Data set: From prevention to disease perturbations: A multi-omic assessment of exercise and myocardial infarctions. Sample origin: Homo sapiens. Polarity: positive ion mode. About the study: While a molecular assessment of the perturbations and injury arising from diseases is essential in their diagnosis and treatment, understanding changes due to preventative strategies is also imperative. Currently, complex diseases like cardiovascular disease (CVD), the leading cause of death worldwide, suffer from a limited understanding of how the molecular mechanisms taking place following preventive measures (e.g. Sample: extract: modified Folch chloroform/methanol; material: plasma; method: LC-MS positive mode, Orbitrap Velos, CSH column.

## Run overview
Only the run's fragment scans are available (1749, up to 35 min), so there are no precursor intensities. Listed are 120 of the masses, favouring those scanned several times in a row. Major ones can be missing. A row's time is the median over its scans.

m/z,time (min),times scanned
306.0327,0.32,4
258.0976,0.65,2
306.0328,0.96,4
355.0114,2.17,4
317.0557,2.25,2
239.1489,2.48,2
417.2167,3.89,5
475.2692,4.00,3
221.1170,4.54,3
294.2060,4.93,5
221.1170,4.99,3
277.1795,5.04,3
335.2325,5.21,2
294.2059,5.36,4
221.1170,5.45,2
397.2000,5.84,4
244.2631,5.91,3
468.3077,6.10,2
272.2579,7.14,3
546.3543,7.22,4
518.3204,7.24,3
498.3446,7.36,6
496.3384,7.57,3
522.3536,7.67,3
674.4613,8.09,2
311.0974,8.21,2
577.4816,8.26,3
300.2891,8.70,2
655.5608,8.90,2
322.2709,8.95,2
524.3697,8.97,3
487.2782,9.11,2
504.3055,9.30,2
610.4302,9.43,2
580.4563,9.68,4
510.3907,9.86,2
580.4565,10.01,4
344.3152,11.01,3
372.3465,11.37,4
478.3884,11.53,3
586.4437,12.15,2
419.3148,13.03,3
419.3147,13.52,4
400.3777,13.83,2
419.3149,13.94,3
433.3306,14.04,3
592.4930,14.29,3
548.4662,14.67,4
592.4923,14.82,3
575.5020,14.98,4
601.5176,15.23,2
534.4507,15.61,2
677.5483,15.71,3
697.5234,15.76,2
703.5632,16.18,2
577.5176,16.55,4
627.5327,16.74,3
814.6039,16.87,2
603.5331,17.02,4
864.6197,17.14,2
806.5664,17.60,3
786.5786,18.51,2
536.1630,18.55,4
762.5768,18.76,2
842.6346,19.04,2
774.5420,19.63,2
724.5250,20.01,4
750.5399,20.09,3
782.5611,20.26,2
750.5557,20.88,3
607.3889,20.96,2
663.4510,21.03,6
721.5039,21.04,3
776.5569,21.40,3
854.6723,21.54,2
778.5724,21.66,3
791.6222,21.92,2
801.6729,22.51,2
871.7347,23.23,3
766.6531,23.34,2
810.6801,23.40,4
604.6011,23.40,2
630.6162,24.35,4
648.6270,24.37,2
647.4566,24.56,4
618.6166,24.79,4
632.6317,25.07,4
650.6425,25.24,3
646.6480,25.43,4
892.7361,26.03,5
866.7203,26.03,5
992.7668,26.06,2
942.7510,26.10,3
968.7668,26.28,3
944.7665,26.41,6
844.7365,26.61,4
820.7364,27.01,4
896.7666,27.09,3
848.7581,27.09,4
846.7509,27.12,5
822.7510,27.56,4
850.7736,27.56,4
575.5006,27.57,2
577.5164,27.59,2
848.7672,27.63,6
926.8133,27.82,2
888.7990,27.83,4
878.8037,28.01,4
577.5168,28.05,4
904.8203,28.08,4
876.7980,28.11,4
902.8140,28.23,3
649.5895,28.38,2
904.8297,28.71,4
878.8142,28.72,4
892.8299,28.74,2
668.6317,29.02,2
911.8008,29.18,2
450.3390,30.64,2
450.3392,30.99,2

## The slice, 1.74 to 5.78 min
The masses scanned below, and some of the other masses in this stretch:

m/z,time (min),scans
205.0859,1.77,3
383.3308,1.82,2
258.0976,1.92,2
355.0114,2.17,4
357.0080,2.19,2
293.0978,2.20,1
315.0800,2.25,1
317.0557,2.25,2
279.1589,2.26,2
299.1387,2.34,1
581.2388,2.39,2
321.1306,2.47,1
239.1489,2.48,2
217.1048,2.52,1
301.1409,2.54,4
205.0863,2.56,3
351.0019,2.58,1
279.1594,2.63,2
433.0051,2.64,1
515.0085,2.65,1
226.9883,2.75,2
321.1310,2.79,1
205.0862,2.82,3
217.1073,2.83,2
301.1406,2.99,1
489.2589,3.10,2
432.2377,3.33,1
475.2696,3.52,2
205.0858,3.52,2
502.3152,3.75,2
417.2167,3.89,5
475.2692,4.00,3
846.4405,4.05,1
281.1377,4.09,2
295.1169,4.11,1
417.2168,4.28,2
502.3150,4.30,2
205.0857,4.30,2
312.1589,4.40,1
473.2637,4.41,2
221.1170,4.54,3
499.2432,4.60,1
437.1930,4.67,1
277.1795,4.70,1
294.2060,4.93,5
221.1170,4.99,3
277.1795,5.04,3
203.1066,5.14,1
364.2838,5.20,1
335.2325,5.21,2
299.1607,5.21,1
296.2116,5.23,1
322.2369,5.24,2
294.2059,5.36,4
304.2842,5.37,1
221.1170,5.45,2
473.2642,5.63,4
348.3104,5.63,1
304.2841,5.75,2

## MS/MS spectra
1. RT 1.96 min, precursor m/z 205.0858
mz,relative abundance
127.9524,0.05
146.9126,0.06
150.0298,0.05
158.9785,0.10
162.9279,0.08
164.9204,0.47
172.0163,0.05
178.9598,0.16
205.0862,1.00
Ion formula probably C12H13O3+. A better scan would help confirm this.

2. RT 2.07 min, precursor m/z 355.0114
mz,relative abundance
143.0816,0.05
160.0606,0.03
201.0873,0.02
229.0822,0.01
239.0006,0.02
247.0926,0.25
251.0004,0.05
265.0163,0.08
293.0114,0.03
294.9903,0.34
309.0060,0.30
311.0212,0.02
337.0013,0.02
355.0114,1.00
Losses from the precursor: CH2O2 to 309.0060, C2H4O2 to 294.9903. Fragments with one fitting formula: 143.0816 C6H11N2O2+.

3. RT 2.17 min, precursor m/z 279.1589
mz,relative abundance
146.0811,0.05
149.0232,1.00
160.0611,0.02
Ion C16H23O4+, likely [M+H]+ of C16H22O4; structure open.
Chance of each structure for C16H22O4 [M+H]+:
Dibutyl phthalate, CCCCOC(=O)c1ccccc1C(=O)OCCCC 0.26
Diisobutyl phthalate, CC(C)COC(=O)c1ccccc1C(=O)OCC(C)C 0.07
MEHP, CCCCC(CC)COC(=O)c1ccccc1C(=O)O 0.06
Octyl hydrogen phthalate, CCCCCCCCOC(=O)c1ccccc1C(=O)O 0.05
something else 0.56
Peak assignments:
149.0232 = C8H5O3+

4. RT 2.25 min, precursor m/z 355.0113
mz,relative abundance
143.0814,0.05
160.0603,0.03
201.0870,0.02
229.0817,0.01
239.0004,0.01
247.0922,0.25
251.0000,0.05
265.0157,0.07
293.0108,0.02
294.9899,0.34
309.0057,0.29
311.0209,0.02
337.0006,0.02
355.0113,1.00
Losses from the precursor: CH2O2 to 309.0057, C2H4O2 to 294.9899. Fragments with one fitting formula: 143.0814 C6H11N2O2+.

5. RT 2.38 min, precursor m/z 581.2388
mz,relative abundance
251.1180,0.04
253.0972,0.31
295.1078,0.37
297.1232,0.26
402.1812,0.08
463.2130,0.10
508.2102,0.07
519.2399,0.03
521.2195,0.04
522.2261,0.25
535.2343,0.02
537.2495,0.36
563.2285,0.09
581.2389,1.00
Ion C33H33N4O6+, likely [M+H]+ of C33H32N4O6; structure open. Class: Tetrapyrroles and derivatives.
Peak assignments:
581.2389 = C33H33N4O6+ (precursor)
563.2285 = C33H31N4O5+
537.2495 = C32H33N4O4+
535.2343 = C32H31N4O4+
519.2399 = C32H31N4O3+
508.2102 = C32H30NO5+
463.2130 = C29H27N4O2+
402.1812 = C24H24N3O3+
297.1232 = C17H17N2O3+
295.1078 = C17H15N2O3+
253.0972 = C15H13N2O2+
251.1180 = C16H15N2O+

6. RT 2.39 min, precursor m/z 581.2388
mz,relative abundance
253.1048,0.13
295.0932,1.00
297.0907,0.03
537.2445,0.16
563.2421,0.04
Ion formula probably C33H33N4O6+. A better scan would help confirm this.
Peak assignments:
295.0932 = C13H15N2O6+
253.1048 = C11H15N3O4+•

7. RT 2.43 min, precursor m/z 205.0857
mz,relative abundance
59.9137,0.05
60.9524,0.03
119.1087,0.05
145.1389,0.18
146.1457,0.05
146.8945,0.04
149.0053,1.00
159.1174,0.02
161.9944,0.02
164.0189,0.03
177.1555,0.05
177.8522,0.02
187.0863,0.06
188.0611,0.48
Ion formula probably C12H13O3+. A better scan would help confirm this. Some main peaks are unassigned, so the spectrum may be mixed.

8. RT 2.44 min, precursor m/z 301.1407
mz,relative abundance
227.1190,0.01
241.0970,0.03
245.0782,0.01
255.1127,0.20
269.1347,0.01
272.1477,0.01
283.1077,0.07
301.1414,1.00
Ion formula probably C16H22NaO4+. Another ion of the same compound would help confirm this.

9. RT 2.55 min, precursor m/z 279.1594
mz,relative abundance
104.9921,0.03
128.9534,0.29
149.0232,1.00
Ion formula probably C16H23O4+. A better scan would help confirm this.
Chance of each structure for C16H22O4 [M+H]+:
Dibutyl phthalate, CCCCOC(=O)c1ccccc1C(=O)OCCCC 0.12
something else 0.88
Peak assignments:
149.0232 = C8H5O3+

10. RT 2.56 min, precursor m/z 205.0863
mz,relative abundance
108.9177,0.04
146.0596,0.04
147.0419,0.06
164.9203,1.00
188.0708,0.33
Reads as inorganic or metal-containing ion. A better scan would help confirm this.

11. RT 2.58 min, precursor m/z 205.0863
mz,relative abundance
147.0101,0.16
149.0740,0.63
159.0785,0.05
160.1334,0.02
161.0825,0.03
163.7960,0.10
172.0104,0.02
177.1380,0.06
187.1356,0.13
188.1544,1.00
Reads as inorganic or metal-containing ion. A better scan would help confirm this.

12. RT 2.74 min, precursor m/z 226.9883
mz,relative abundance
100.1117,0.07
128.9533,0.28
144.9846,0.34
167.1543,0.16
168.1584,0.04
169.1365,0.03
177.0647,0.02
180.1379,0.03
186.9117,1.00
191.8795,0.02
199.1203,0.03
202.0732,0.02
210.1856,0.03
Probably not a sample metabolite as such: salt cluster ion, C4H7O5Na4+. A better scan would help confirm this.

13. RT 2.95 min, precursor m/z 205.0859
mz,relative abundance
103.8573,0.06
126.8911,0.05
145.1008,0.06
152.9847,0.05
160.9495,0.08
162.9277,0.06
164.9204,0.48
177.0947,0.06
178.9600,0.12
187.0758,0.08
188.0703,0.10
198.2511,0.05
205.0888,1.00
Losses from the precursor: H2O to 187.0758. Fragments with one fitting formula: 145.1008 C11H13+.

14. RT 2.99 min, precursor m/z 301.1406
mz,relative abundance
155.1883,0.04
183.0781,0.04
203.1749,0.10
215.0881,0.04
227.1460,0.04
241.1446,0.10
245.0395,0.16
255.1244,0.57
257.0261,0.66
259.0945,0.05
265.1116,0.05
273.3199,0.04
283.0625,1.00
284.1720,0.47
Composition C16H22NaO4+; not identified further. Another ion of the same compound would help confirm this.

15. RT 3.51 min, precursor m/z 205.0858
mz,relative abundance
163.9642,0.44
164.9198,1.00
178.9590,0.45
Ion formula probably C12H13O3+. A better scan would help confirm this.

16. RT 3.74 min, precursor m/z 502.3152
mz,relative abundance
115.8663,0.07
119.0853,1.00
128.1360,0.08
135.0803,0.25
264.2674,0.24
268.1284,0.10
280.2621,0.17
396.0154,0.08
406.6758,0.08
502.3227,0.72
Fragments with one fitting formula: 135.0803 C9H11O+, 119.0853 C9H11+.

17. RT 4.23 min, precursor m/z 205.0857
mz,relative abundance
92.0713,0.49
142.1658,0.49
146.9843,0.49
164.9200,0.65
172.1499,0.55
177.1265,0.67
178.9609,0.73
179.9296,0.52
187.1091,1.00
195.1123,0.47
Ion formula probably C12H13O3+. A better scan would help confirm this.

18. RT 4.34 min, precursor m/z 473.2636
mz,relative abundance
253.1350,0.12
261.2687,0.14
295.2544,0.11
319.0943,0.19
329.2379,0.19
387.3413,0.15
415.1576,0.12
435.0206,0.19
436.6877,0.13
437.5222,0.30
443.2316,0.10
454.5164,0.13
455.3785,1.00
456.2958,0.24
Ion formula probably C26H37N2O6+. A better scan would help confirm this. Some main peaks are unassigned, so the spectrum may be mixed.

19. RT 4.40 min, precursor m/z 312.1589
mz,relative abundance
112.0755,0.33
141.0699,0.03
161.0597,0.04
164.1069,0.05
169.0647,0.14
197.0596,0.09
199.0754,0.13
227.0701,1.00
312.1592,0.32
Likely Piperettine, O=C(C=CC=CC=Cc1ccc2c(c1)OCO2)N1CCCCC1 (C19H21NO3, [M+H]+).
Chance of each structure for C19H21NO3 [M+H]+:
Piperettine, O=C(C=CC=CC=Cc1ccc2c(c1)OCO2)N1CCCCC1 0.71
something else 0.29
Peak assignments:
312.1592 = C19H22NO3+ (precursor)
227.0701 = C14H11O3+ (piece *C(=O)C=CC=CC=Cc1ccc2c(c1)OCO2)
199.0754 = C13H11O2+ (piece *C=CC=CC=Cc1ccc2c(c1)OCO2)
197.0596 = C13H9O2+
169.0647 = C12H9O+
164.1069 = C10H14NO+ (piece *C=CC=CC(=O)N1CCCCC1)
161.0597 = C10H9O2+
112.0755 = C6H10NO+ (piece *C(=O)N1CCCCC1)

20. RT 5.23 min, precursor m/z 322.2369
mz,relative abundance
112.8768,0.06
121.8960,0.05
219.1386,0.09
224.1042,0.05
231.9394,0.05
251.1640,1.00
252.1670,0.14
Composition C19H32NO3+; not identified further.
Peak assignments:
251.1640 = C15H23O3+
219.1386 = C14H19O2+

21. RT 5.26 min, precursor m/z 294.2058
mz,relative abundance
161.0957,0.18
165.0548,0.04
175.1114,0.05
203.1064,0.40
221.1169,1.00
Composition C17H28NO3+; not identified further. Class: Benzene and substituted derivatives.
Peak assignments:
221.1169 = C13H17O3+
175.1114 = C12H15O+
165.0548 = C9H9O3+
161.0957 = C11H13O+

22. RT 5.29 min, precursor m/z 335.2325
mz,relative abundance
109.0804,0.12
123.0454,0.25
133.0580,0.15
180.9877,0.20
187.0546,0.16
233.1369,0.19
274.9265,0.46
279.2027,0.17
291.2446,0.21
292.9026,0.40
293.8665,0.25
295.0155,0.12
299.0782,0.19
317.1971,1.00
Ion formula probably C19H31N2O3+. A better scan would help confirm this. Some main peaks are unassigned, so the spectrum may be mixed.

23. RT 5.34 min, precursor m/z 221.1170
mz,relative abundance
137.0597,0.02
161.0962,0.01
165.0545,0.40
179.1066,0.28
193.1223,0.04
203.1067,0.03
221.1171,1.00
Composition C13H17O3+; not identified further.
Peak assignments:
221.1171 = C13H17O3+ (precursor)
203.1067 = C13H15O2+
193.1223 = C12H17O2+
179.1066 = C11H15O2+
165.0545 = C9H9O3+
137.0597 = C8H9O2+

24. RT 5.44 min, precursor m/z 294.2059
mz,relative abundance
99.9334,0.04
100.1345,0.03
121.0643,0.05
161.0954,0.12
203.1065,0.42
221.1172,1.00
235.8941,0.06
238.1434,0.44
Ion formula probably C17H28NO3+.
Peak assignments:
238.1434 = C13H20NO3+
221.1172 = C13H17O3+
161.0954 = C11H13O+
121.0643 = C8H9O+

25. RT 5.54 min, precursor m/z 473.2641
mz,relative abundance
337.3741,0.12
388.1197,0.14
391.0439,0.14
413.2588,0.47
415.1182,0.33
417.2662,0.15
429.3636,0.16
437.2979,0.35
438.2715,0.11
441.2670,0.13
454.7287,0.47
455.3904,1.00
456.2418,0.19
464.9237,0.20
Ion formula probably C26H37N2O6+. A better scan would help confirm this. Some main peaks are unassigned, so the spectrum may be mixed.

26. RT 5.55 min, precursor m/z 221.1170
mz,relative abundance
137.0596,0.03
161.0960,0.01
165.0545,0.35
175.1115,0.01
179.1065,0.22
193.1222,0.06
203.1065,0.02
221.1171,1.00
Composition C13H17O3+; not identified further.
Peak assignments:
221.1171 = C13H17O3+ (precursor)
203.1065 = C13H15O2+
193.1222 = C12H17O2+
179.1065 = C11H15O2+
165.0545 = C9H9O3+
137.0596 = C8H9O2+

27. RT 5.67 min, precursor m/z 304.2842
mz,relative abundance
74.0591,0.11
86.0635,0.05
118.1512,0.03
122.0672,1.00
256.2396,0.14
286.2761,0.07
Ion formula probably C17H38NO3+. A better scan would help confirm this. Some main peaks are unassigned, so the spectrum may be mixed.

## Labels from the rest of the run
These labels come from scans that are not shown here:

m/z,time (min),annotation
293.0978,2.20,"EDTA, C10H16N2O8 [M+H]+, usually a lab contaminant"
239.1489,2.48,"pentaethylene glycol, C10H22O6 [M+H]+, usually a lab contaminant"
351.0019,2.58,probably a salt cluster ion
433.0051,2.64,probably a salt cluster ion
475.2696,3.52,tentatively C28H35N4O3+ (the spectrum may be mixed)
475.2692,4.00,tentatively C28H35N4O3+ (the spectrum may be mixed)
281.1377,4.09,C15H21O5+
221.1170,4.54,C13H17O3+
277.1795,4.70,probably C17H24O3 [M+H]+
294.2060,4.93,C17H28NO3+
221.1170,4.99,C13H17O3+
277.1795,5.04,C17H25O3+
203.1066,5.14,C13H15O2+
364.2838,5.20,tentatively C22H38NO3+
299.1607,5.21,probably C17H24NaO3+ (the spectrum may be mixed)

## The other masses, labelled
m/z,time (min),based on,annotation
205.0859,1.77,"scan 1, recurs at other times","tentatively C12H13O3+ (perhaps background, or a peak's tail)"
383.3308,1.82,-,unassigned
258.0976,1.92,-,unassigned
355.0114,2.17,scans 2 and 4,unassigned
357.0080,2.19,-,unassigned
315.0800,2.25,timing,"probably [M+Na]+ of the molecule that gives 293.0978 (EDTA), usually a lab contaminant"
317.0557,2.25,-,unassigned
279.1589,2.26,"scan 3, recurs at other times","probably C16H22O4 [M+H]+ (perhaps background, or a peak's tail)"
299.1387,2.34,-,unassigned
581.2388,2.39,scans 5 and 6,probably C33H32N4O6 [M+H]+
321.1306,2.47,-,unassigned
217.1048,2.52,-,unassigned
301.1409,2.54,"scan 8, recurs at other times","tentatively C16H22NaO4+ (perhaps background, or a peak's tail)"
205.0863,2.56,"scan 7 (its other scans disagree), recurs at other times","tentatively C12H13O3+ (the spectrum may be mixed) (perhaps background, or a peak's tail)"
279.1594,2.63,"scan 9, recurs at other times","tentatively C16H23O4+ (perhaps background, or a peak's tail)"
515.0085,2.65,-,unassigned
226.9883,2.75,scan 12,probably a salt cluster ion
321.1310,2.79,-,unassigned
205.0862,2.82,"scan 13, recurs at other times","unassigned (perhaps background, or a peak's tail)"
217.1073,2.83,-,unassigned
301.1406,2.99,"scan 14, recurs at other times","probably C16H22NaO4+ (perhaps background, or a peak's tail)"
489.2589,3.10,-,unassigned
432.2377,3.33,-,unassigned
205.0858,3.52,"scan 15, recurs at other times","tentatively C12H13O3+ (perhaps background, or a peak's tail)"
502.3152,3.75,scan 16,unassigned
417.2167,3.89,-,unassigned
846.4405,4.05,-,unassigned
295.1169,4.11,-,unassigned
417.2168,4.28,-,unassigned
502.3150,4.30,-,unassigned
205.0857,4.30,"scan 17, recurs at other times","tentatively C12H13O3+ (perhaps background, or a peak's tail)"
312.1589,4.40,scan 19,"likely Piperettine, C19H21NO3 [M+H]+"
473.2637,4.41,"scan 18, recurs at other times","tentatively C26H37N2O6+ (the spectrum may be mixed) (perhaps background, or a peak's tail)"
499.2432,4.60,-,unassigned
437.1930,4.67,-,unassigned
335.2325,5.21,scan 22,tentatively C19H31N2O3+ (the spectrum may be mixed)
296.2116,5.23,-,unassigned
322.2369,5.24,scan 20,C19H32NO3+
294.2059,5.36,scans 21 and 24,C17H28NO3+
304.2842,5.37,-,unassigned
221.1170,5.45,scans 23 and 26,C13H17O3+
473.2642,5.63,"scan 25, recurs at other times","tentatively C26H37N2O6+ (the spectrum may be mixed) (perhaps background, or a peak's tail)"
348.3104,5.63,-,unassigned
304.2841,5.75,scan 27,tentatively C17H38NO3+ (the spectrum may be mixed)

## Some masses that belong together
- At 2.20 min, 2 masses probably come from one molecule, EDTA (C10H16N2O8), usually a lab contaminant: 293.0978 [M+H]+ and 315.0800 [M+Na]+.